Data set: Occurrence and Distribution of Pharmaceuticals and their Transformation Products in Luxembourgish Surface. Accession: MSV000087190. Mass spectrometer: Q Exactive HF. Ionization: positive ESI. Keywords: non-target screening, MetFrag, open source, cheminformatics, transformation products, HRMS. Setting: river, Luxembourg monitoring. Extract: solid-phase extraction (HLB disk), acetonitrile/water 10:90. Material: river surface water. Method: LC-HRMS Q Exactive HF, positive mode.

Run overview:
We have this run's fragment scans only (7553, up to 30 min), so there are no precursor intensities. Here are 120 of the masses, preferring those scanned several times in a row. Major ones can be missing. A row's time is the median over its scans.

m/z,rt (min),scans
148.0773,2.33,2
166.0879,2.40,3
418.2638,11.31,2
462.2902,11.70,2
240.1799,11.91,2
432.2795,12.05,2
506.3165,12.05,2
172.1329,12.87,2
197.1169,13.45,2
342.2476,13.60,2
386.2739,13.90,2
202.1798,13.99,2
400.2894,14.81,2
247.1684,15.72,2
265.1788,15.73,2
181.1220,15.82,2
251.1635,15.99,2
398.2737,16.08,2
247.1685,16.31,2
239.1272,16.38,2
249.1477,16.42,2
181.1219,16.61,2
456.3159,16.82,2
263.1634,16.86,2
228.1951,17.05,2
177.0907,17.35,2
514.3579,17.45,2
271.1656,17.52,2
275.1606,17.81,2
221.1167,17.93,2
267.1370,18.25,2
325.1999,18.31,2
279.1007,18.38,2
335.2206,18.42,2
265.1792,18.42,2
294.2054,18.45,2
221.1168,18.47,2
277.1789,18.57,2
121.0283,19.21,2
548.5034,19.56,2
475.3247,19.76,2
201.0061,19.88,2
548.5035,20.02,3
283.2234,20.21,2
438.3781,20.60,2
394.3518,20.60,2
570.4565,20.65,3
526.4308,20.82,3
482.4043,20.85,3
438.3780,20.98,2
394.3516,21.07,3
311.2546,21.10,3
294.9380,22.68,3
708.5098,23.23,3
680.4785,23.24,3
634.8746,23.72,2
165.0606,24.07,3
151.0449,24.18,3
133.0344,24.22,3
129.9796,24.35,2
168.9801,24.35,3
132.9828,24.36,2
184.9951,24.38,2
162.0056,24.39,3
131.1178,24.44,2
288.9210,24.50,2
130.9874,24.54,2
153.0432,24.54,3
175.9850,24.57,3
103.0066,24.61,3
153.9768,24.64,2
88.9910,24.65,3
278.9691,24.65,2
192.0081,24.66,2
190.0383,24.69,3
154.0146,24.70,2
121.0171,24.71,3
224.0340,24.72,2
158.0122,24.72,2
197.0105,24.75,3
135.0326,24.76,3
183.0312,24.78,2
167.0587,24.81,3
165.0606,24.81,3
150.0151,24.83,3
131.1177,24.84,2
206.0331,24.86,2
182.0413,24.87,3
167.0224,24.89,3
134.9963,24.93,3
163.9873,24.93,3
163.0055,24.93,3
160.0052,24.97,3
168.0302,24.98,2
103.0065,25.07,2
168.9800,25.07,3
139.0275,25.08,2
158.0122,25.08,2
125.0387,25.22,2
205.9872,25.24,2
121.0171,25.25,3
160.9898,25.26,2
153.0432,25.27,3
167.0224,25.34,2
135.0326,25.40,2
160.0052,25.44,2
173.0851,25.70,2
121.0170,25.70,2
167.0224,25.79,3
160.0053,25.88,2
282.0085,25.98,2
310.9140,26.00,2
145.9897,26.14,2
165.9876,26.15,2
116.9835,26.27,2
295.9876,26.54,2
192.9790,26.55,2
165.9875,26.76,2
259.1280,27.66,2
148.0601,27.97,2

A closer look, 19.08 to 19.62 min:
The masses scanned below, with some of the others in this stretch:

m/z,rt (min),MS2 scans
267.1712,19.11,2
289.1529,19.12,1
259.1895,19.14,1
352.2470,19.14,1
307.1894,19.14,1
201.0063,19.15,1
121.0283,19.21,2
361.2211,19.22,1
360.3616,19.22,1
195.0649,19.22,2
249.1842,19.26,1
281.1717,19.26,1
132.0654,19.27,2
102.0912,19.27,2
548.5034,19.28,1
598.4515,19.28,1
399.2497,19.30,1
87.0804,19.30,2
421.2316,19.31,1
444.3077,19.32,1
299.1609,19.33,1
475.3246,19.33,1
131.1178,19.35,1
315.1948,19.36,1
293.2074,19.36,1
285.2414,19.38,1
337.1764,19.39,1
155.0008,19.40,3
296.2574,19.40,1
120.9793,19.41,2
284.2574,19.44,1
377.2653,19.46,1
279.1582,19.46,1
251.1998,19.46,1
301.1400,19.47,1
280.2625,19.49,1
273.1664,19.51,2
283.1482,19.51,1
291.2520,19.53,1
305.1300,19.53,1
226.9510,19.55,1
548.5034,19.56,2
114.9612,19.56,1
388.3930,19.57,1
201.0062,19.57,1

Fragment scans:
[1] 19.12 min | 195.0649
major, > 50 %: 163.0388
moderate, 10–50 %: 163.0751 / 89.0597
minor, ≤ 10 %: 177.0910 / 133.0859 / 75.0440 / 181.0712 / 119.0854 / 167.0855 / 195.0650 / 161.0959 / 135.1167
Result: Ion C10H11O4+, likely [M+H]+ of C10H10O4; structure open. Estimated probability 1.00.
Annotated peaks: 195.0650 C10H11O4+ (precursor) | 163.0388 C9H7O3+

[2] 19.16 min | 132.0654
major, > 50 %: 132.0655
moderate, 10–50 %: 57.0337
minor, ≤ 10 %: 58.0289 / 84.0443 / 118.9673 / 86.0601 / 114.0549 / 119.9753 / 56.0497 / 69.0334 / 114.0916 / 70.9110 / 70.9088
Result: Ion formula C5H10NO3+; adduct and structure open. Estimated probability 1.00.
Annotated peaks: 132.0655 C5H10NO3+ (precursor) | 114.0549 C5H8NO2+ | 86.0601 C4H8NO+ | 84.0443 C4H6NO+ | 69.0334 C4H5O+ | 58.0289 C2H4NO+ | 57.0337 C3H5O+ | 56.0497 C3H6N+

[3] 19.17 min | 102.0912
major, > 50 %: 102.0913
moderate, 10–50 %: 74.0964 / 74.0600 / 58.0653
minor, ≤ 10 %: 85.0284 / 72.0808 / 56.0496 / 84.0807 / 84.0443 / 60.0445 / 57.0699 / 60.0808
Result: Ion formula C5H12NO+; adduct and structure open. Estimated probability 1.00.
Annotated peaks: 102.0913 C5H12NO+ (precursor) | 84.0807 C5H10N+ | 74.0964 C4H12N+ | 74.0600 C3H8NO+ | 72.0808 C4H10N+ | 60.0808 C3H10N+ | 60.0445 C2H6NO+ | 58.0653 C3H8N+ | 57.0699 C4H9+ | 56.0496 C3H6N+

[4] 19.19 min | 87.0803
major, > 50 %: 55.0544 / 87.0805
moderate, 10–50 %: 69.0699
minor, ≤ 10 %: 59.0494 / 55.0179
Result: Ion C5H11O+, likely [M+H]+ of C5H10O; structure open. Estimated probability 1.00. Likely class: Organooxygen compounds.
Possible structures for C5H10O [M+H]+ (probability): 0.06 Pentanal, CCCCC=O | 0.05 2-Pentanone, CCCC(C)=O | 0.05 Isovaleraldehyde, CC(C)CC=O | 0.84 something else
Annotated peaks: 87.0805 C5H11O+ (precursor) | 69.0699 C5H9+ | 59.0494 C3H7O+ | 55.0544 C4H7+

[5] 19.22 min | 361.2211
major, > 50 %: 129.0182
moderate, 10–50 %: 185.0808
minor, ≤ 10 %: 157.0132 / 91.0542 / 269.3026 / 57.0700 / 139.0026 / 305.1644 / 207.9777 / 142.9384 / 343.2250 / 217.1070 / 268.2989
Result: Level 2: Tributyl citrate | C18H32O7 | [M+H]+ | CCCCOC(=O)CC(O)(CC(=O)OCCCC)C(=O)OCCCC Isomers are not excluded.
Annotated peaks: 185.0808 C9H13O4+ | 157.0132 C6H5O5+ | 129.0182 C5H5O4+ | 57.0700 C4H9+ from *CCCC

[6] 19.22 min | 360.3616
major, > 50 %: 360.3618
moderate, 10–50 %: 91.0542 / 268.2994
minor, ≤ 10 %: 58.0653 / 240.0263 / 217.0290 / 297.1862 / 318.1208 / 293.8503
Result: Cetalkonium, CCCCCCCCCCCCCCCC[N+](C)(C)Cc1ccccc1 or a close isomer (C25H46N, [M]+). Estimated probability 0.97.
Annotated peaks: 360.3618 C25H46N+ (precursor) | 268.2994 C18H38N+ | 91.0542 C7H7+ | 58.0653 C3H8N+

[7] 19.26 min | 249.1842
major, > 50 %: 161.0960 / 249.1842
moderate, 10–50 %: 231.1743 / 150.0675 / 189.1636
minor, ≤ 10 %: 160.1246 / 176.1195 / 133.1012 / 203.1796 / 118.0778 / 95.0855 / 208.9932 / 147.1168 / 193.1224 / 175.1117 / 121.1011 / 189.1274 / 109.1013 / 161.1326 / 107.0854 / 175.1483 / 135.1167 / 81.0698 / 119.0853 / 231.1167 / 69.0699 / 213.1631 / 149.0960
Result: Ion formula C16H25O2+; adduct and structure open. Estimated probability 1.00.
Annotated peaks: 249.1842 C16H25O2+ (precursor) | 231.1743 C16H23O+ | 203.1796 C15H23+ | 193.1224 C12H17O2+ | 189.1636 C14H21+ | 189.1274 C13H17O+ | 175.1483 C13H19+ | 175.1117 C12H15O+ | 161.1326 C12H17+ | 161.0960 C11H13O+ | 150.0675 C9H10O2+• | 147.1168 C11H15+ | 135.1167 C10H15+ | 133.1012 C10H13+ | 121.1011 C9H13+ | 119.0853 C9H11+ | 109.1013 C8H13+ | 107.0854 C8H11+ | 95.0855 C7H11+ | 81.0698 C6H9+

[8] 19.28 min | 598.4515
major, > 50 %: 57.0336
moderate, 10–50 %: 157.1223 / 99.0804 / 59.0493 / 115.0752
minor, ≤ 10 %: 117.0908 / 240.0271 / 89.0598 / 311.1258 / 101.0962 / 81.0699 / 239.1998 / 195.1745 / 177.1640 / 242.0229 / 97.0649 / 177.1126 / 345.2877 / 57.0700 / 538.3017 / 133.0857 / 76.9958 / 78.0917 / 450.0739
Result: Ion C30H64NO10+, likely [M+NH4]+ of C30H60O10; structure open. Estimated probability 0.94.
Possible structures for C30H60O10 [M+NH4]+ (probability): 0.18 C=CCOCC(C)OCC(C)OCC(C)OCC(C)OCC(C)OCC(C)OCC(C)OCC(C)OCC(C)O (in silico) | 0.05 C=CCOC(C)COC(C)COC(C)COC(C)COC(C)COC(C)COC(C)COC(C)COC(C)CO (in silico) | 0.77 something else
Annotated peaks: 157.1223 C9H17O2+ | 117.0908 C6H13O2+ | 115.0752 C6H11O2+ | 99.0804 C6H11O+ | 89.0598 C4H9O2+ | 59.0493 C3H7O+ | 57.0336 C3H5O+

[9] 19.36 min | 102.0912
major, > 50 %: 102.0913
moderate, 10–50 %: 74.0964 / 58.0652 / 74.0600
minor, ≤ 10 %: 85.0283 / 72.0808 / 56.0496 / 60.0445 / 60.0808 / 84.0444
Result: Ion formula C5H12NO+; adduct and structure open. Estimated probability 1.00.
Annotated peaks: 102.0913 C5H12NO+ (precursor) | 74.0964 C4H12N+ | 74.0600 C3H8NO+ | 72.0808 C4H10N+ | 60.0808 C3H10N+ | 60.0445 C2H6NO+ | 58.0652 C3H8N+ | 56.0496 C3H6N+

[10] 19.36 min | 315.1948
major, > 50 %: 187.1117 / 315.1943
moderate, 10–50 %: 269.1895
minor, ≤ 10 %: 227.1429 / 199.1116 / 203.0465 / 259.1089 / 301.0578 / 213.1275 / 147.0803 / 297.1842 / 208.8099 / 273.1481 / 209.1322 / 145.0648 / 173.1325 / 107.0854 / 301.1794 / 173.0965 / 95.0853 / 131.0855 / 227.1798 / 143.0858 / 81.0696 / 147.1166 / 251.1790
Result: [M+H]+, C20H26O3, O=C1CC2C(C)(C(=O)O)CCCC2(C)c2ccc(C(C)C)cc21, 1,4a-dimethyl-9-oxo-7-propan-2-yl-3,4,10,10a-tetrahydro-2H-phenanthrene-1-carboxylic acid [level 2] A positional isomer or stereoisomer could give the same spectrum.
Annotated peaks: 315.1943 C20H27O3+ (precursor) | 273.1481 C17H21O3+ | 269.1895 C19H25O+ | 251.1790 C19H23+ | 227.1798 C17H23+ | 227.1429 C16H19O+ | 213.1275 C15H17O+ | 209.1322 C16H17+ | 199.1116 C14H15O+ | 187.1117 C13H15O+ | 173.1325 C13H17+ | 173.0965 C12H13O+ | 147.0803 C10H11O+ | 145.0648 C10H9O+ | 131.0855 C10H11+

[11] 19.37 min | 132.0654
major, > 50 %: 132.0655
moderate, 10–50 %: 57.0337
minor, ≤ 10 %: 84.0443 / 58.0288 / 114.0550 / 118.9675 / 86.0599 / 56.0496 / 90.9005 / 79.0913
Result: Ion formula C5H10NO3+; adduct and structure open. Estimated probability 1.00.
Annotated peaks: 132.0655 C5H10NO3+ (precursor) | 114.0550 C5H8NO2+ | 86.0599 C4H8NO+ | 84.0443 C4H6NO+ | 58.0288 C2H4NO+ | 57.0337 C3H5O+ | 56.0496 C3H6N+

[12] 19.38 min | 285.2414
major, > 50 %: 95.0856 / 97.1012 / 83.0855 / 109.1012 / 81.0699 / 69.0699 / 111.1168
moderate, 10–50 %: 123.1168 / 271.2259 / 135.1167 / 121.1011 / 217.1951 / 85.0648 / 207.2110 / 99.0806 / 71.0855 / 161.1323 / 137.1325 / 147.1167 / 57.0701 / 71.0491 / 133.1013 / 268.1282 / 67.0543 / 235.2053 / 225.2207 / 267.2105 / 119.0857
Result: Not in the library, but it fragments like Methyl 12-hydroxyoctadecanoate (CCCCCCC(O)CCCCCCCCCCC(=O)OC) offset by -30.0470 = -C2H6. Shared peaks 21, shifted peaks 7. Likely C17H32O3, observed as [M+H]+. The link is tentative.
Annotated peaks: 235.2053 C16H27O+ | 217.1951 C16H25+ | 147.1167 C11H15+ | 137.1325 C10H17+ | 135.1167 C10H15+ | 133.1013 C10H13+ | 123.1168 C9H15+ | 121.1011 C9H13+ | 119.0857 C9H11+ | 111.1168 C8H15+ | 109.1012 C8H13+ | 97.1012 C7H13+ | 95.0856 C7H11+ | 85.0648 C5H9O+ | 83.0855 C6H11+ | 81.0699 C6H9+ | 71.0855 C5H11+ | 71.0491 C4H7O+ | 69.0699 C5H9+ | 67.0543 C5H7+ | 57.0701 C4H9+

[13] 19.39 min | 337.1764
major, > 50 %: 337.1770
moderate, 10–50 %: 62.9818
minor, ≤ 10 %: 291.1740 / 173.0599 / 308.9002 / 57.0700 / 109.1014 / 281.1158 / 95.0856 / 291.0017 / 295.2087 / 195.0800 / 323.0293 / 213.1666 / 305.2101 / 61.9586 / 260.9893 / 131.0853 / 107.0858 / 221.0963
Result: Comes out with scan 10, and the two masses fit one molecule, C20H26O3, as [M+H]+ there and [M+Na]+ here. The ion is then C20H26NaO3+.

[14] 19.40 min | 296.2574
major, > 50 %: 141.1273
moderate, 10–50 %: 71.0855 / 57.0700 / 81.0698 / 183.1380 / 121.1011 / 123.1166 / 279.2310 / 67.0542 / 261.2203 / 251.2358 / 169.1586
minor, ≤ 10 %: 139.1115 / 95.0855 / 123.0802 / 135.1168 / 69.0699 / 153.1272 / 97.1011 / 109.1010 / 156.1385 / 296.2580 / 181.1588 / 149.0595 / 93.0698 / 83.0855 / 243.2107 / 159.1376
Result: Ion formula C18H34NO2+; adduct and structure open. Estimated probability 1.00.
Annotated peaks: 296.2580 C18H34NO2+ (precursor) | 279.2310 C18H31O2+ | 261.2203 C18H29O+ | 251.2358 C17H31O+ | 243.2107 C18H27+ | 183.1380 C11H19O2+ | 181.1588 C12H21O+ | 169.1586 C11H21O+ | 159.1376 C9H19O2+ | 156.1385 C9H18NO+ | 153.1272 C10H17O+ | 141.1273 C9H17O+ | 139.1115 C9H15O+ | 135.1168 C10H15+ | 123.1166 C9H15+ | 123.0802 C8H11O+ | 121.1011 C9H13+ | 109.1010 C8H13+ | 97.1011 C7H13+ | 95.0855 C7H11+ | 93.0698 C7H9+ | 83.0855 C6H11+ | 81.0698 C6H9+ | 71.0855 C5H11+ | 69.0699 C5H9+ | 67.0542 C5H7+ | 57.0700 C4H9+

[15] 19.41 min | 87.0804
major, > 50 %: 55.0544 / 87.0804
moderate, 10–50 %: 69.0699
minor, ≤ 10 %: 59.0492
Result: Ion C5H11O+, likely [M+H]+ of C5H10O; structure open. Estimated probability 1.00. Likely class: Organooxygen compounds.
Possible structures for C5H10O [M+H]+ (probability): 0.06 Pentanal, CCCCC=O | 0.05 2-Pentanone, CCCC(C)=O | 0.05 Isovaleraldehyde, CC(C)CC=O | 0.84 something else
Annotated peaks: 87.0804 C5H11O+ (precursor) | 69.0699 C5H9+ | 59.0492 C3H7O+ | 55.0544 C4H7+

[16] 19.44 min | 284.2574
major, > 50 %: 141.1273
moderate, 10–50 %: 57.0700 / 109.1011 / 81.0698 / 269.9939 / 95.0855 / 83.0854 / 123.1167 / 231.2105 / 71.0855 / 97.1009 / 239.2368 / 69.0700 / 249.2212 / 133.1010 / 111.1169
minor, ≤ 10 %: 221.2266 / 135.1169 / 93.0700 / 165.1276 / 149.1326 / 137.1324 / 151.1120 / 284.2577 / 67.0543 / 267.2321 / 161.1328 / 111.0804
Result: Ion formula C17H34NO2+; adduct and structure open. Estimated probability 0.99.
Annotated peaks: 284.2577 C17H34NO2+ (precursor) | 267.2321 C17H31O2+ | 249.2212 C17H29O+ | 239.2368 C16H31O+ | 231.2105 C17H27+ | 221.2266 C16H29+ | 151.1120 C10H15O+ | 149.1326 C11H17+ | 141.1273 C9H17O+ | 137.1324 C10H17+ | 135.1169 C10H15+ | 133.1010 C10H13+ | 123.1167 C9H15+ | 111.1169 C8H15+ | 111.0804 C7H11O+ | 109.1011 C8H13+ | 97.1009 C7H13+ | 95.0855 C7H11+ | 93.0700 C7H9+ | 83.0854 C6H11+ | 81.0698 C6H9+ | 71.0855 C5H11+ | 69.0700 C5H9+ | 67.0543 C5H7+ | 57.0700 C4H9+

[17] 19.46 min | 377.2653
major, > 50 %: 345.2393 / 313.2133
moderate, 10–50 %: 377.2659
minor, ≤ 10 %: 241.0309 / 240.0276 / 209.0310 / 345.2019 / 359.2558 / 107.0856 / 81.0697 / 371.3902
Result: Losses from the precursor: CH4O to 345.2393. Ranked ion formulas (unconfirmed): C18H37N2O6+ 0.85. Top candidate: [M+H]+ of C18H36N2O6. If C18H37N2O6+: assigned ions: 345.2393 C17H33N2O5+, 313.2133 C16H29N2O4+.

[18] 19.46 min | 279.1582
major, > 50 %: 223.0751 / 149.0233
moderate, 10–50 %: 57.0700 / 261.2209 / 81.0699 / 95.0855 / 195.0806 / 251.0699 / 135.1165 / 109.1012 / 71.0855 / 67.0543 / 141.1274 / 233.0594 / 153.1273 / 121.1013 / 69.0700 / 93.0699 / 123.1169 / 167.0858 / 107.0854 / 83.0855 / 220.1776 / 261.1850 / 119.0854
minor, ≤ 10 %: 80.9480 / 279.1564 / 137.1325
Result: Best ion formula, uncertain: C16H23O4+. Estimated probability 0.86.
Possible structures for C16H22O4 [M+H]+ (probability): 0.24 Diisobutyl phthalate, CC(C)COC(=O)c1ccccc1C(=O)OCC(C)C | 0.76 something else
Annotated peaks: 279.1564 C16H23O4+ (precursor) | 195.0806 C14H11O+ | 167.0858 C13H11+ | 153.1273 C10H17O+ | 149.0233 C8H5O3+ | 141.1274 C9H17O+ | 137.1325 C10H17+ | 135.1165 C10H15+ | 123.1169 C9H15+ | 121.1013 C9H13+ | 119.0854 C9H11+ | 109.1012 C8H13+ | 107.0854 C8H11+ | 95.0855 C7H11+ | 93.0699 C7H9+ | 83.0855 C6H11+ | 81.0699 C6H9+ | 71.0855 C5H11+ | 69.0700 C5H9+ | 67.0543 C5H7+ | 57.0700 C4H9+

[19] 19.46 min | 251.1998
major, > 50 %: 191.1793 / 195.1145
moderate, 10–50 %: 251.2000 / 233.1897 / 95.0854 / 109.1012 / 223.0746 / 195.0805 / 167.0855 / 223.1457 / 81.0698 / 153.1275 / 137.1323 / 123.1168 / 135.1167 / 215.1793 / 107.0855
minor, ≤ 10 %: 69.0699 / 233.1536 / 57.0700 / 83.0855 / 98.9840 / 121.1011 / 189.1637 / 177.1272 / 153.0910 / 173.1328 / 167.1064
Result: Ion C16H27O2+, likely [M+H]+ of C16H26O2; structure open. Estimated probability 0.96.
Possible structures for C16H26O2 [M+H]+ (probability): 0.35 Sclareolide, CC1(C)CCCC2(C)C1CCC1(C)OC(=O)CC12 | 0.06 CC1CCC2=C(CCCC2(C)C)C1(C)CC(=O)O | 0.05 CC1CCC2C(C)(C)CCCC23OC(=O)CC13C | 0.05 CC1CCC2C(C)(C)CCCC23CC(=O)OC13C | 0.04 CC1CC2C(C)(C)CCCC2(C)C2CC(=O)OC12 | 0.45 something else
Annotated peaks: 251.2000 C16H27O2+ (precursor) | 233.1897 C16H25O+ | 215.1793 C16H23+ | 191.1793 C14H23+ | 189.1637 C14H21+ | 177.1272 C12H17O+ | 173.1328 C13H17+ | 167.1064 C10H15O2+ | 153.1275 C10H17O+ | 153.0910 C9H13O2+ | 137.1323 C10H17+ | 135.1167 C10H15+ | 123.1168 C9H15+ | 121.1011 C9H13+ | 109.1012 C8H13+ | 107.0855 C8H11+ | 95.0854 C7H11+ | 83.0855 C6H11+ | 81.0698 C6H9+ | 69.0699 C5H9+ | 57.0700 C4H9+

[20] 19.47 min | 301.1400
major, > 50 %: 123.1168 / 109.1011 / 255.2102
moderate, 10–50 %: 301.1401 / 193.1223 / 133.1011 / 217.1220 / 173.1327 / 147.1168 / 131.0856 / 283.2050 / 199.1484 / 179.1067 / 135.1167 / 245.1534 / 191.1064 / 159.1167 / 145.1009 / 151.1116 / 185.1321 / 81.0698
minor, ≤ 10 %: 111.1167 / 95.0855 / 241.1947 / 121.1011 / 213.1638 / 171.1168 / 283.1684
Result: Ion C16H22NaO4+, likely [M+Na]+ of C16H22O4; structure open. Estimated probability 0.73.
Possible structures for C16H22O4 [M+Na]+ (probability): 0.08 Dibutyl phthalate, CCCCOC(=O)c1ccccc1C(=O)OCCCC | 0.07 Dibutyl terephthalate, CCCCOC(=O)c1ccc(C(=O)OCCCC)cc1 | 0.03 Diisobutyl phthalate, CC(C)COC(=O)c1ccccc1C(=O)OCC(C)C | 0.82 something else
Annotated peaks: 301.1401 C16H22NaO4+ (precursor) | 217.1220 C14H17O2+ | 199.1484 C15H19+ | 193.1223 C12H17O2+ | 191.1064 C12H15O2+ | 185.1321 C14H17+ | 179.1067 C11H15O2+ | 173.1327 C13H17+ | 171.1168 C13H15+ | 159.1167 C12H15+ | 151.1116 C10H15O+ | 147.1168 C11H15+ | 145.1009 C11H13+ | 135.1167 C10H15+ | 133.1011 C10H13+ | 131.0856 C10H11+ | 123.1168 C9H15+ | 121.1011 C9H13+ | 111.1167 C8H15+ | 109.1011 C8H13+ | 95.0855 C7H11+ | 81.0698 C6H9+

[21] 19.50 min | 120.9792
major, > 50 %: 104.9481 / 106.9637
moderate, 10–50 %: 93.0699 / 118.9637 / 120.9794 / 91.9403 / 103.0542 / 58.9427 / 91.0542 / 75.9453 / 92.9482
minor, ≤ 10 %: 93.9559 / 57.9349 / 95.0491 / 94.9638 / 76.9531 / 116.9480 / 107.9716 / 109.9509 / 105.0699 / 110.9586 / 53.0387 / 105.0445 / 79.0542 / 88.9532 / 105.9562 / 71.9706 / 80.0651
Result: Likely inorganic or metal-containing ion. Estimated probability 0.80.

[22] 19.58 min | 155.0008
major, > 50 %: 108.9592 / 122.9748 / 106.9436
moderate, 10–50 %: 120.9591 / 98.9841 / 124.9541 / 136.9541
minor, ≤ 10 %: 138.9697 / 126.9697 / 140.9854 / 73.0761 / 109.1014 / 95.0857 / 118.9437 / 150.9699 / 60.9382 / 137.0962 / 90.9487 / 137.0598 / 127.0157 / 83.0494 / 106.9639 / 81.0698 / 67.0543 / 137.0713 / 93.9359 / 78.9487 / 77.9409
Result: Losses from the precursor: CH4O to 122.9748, C2H6O to 108.9592.

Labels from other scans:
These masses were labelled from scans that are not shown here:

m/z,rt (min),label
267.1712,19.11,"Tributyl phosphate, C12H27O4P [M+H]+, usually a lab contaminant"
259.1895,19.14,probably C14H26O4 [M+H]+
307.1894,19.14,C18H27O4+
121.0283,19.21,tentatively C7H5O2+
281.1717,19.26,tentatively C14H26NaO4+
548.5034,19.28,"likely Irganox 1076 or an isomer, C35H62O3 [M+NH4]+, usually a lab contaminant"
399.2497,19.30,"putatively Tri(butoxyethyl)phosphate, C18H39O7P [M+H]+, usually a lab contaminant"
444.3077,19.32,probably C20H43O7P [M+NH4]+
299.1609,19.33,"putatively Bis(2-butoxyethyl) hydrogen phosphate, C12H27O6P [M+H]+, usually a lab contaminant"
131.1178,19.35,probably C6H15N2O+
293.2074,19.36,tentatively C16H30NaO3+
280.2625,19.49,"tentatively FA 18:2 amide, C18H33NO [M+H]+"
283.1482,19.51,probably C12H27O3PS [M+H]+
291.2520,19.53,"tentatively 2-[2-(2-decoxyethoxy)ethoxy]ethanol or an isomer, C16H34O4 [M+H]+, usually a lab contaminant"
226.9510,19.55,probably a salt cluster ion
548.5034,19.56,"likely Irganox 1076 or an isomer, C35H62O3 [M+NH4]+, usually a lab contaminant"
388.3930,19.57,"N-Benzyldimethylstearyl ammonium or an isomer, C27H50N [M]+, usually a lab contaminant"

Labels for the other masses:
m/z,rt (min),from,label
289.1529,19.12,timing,"probably [M+Na]+ of the molecule that gives 267.1712 (Tributyl phosphate), usually a lab contaminant"
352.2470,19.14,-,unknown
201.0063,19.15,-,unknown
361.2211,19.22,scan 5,"putatively Tributyl citrate, C18H32O7 [M+H]+, usually a lab contaminant"
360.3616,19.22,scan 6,"Cetalkonium or an isomer, C25H46N [M]+, usually a lab contaminant"
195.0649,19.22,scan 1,probably C10H10O4 [M+H]+
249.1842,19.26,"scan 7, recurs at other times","C16H25O2+ (perhaps background, or a peak's tail)"
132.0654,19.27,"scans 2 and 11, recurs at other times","C5H10NO3+ (perhaps background, or a peak's tail)"
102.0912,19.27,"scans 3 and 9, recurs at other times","C5H12NO+ (perhaps background, or a peak's tail)"
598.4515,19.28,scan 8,probably C30H60O10 [M+NH4]+
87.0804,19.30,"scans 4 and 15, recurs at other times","probably C5H10O [M+H]+ (perhaps background, or a peak's tail)"
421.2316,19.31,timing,"probably [M+Na]+ of the molecule that gives 399.2497 (putatively Tri(butoxyethyl)phosphate), usually a lab contaminant"
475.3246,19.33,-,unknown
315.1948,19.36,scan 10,"putatively 1,4a-dimethyl-9-oxo-7-propan-2-yl-3,4,10,10a-tetrahydro-2H-phenanthrene-1-carboxylic acid, C20H26O3 [M+H]+"
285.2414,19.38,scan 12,probably C17H32O3 [M+H]+
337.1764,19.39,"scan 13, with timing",probably [M+Na]+ of the molecule that gives 315.1948 (C20H26O3)
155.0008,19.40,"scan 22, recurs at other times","unknown (perhaps background, or a peak's tail)"
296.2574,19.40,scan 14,C18H34NO2+
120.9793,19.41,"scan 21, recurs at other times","probably an inorganic or metal-containing ion (perhaps background, or a peak's tail)"
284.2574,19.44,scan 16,C17H34NO2+
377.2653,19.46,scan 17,unknown
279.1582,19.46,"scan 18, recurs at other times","tentatively C16H23O4+ (perhaps background, or a peak's tail)"
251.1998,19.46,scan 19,probably C16H26O2 [M+H]+
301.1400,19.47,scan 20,probably C16H22O4 [M+Na]+
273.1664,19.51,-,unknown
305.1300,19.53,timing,probably [M+Na]+ of the molecule that gives 283.1482 (C12H27O3PS)
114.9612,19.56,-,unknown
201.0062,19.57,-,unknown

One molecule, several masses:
- At 19.11 min, 2 masses probably come from one molecule, Tributyl phosphate (C12H27O4P), usually a lab contaminant: 267.1712 [M+H]+ and 289.1529 [M+Na]+.
- At 19.30 min, 2 masses probably come from one molecule, putatively Tri(butoxyethyl)phosphate (C18H39O7P), usually a lab contaminant: 399.2497 [M+H]+ and 421.2316 [M+Na]+.
- At 19.36 min, 2 masses probably come from one molecule, putatively 1,4a-dimethyl-9-oxo-7-propan-2-yl-3,4,10,10a-tetrahydro-2H-phenanthrene-1-carboxylic acid (C20H26O3): 315.1948 [M+H]+ and 337.1764 [M+Na]+.
- At 19.51 min, 2 masses probably come from one molecule, C12H27O3PS: 283.1482 [M+H]+ and 305.1300 [M+Na]+.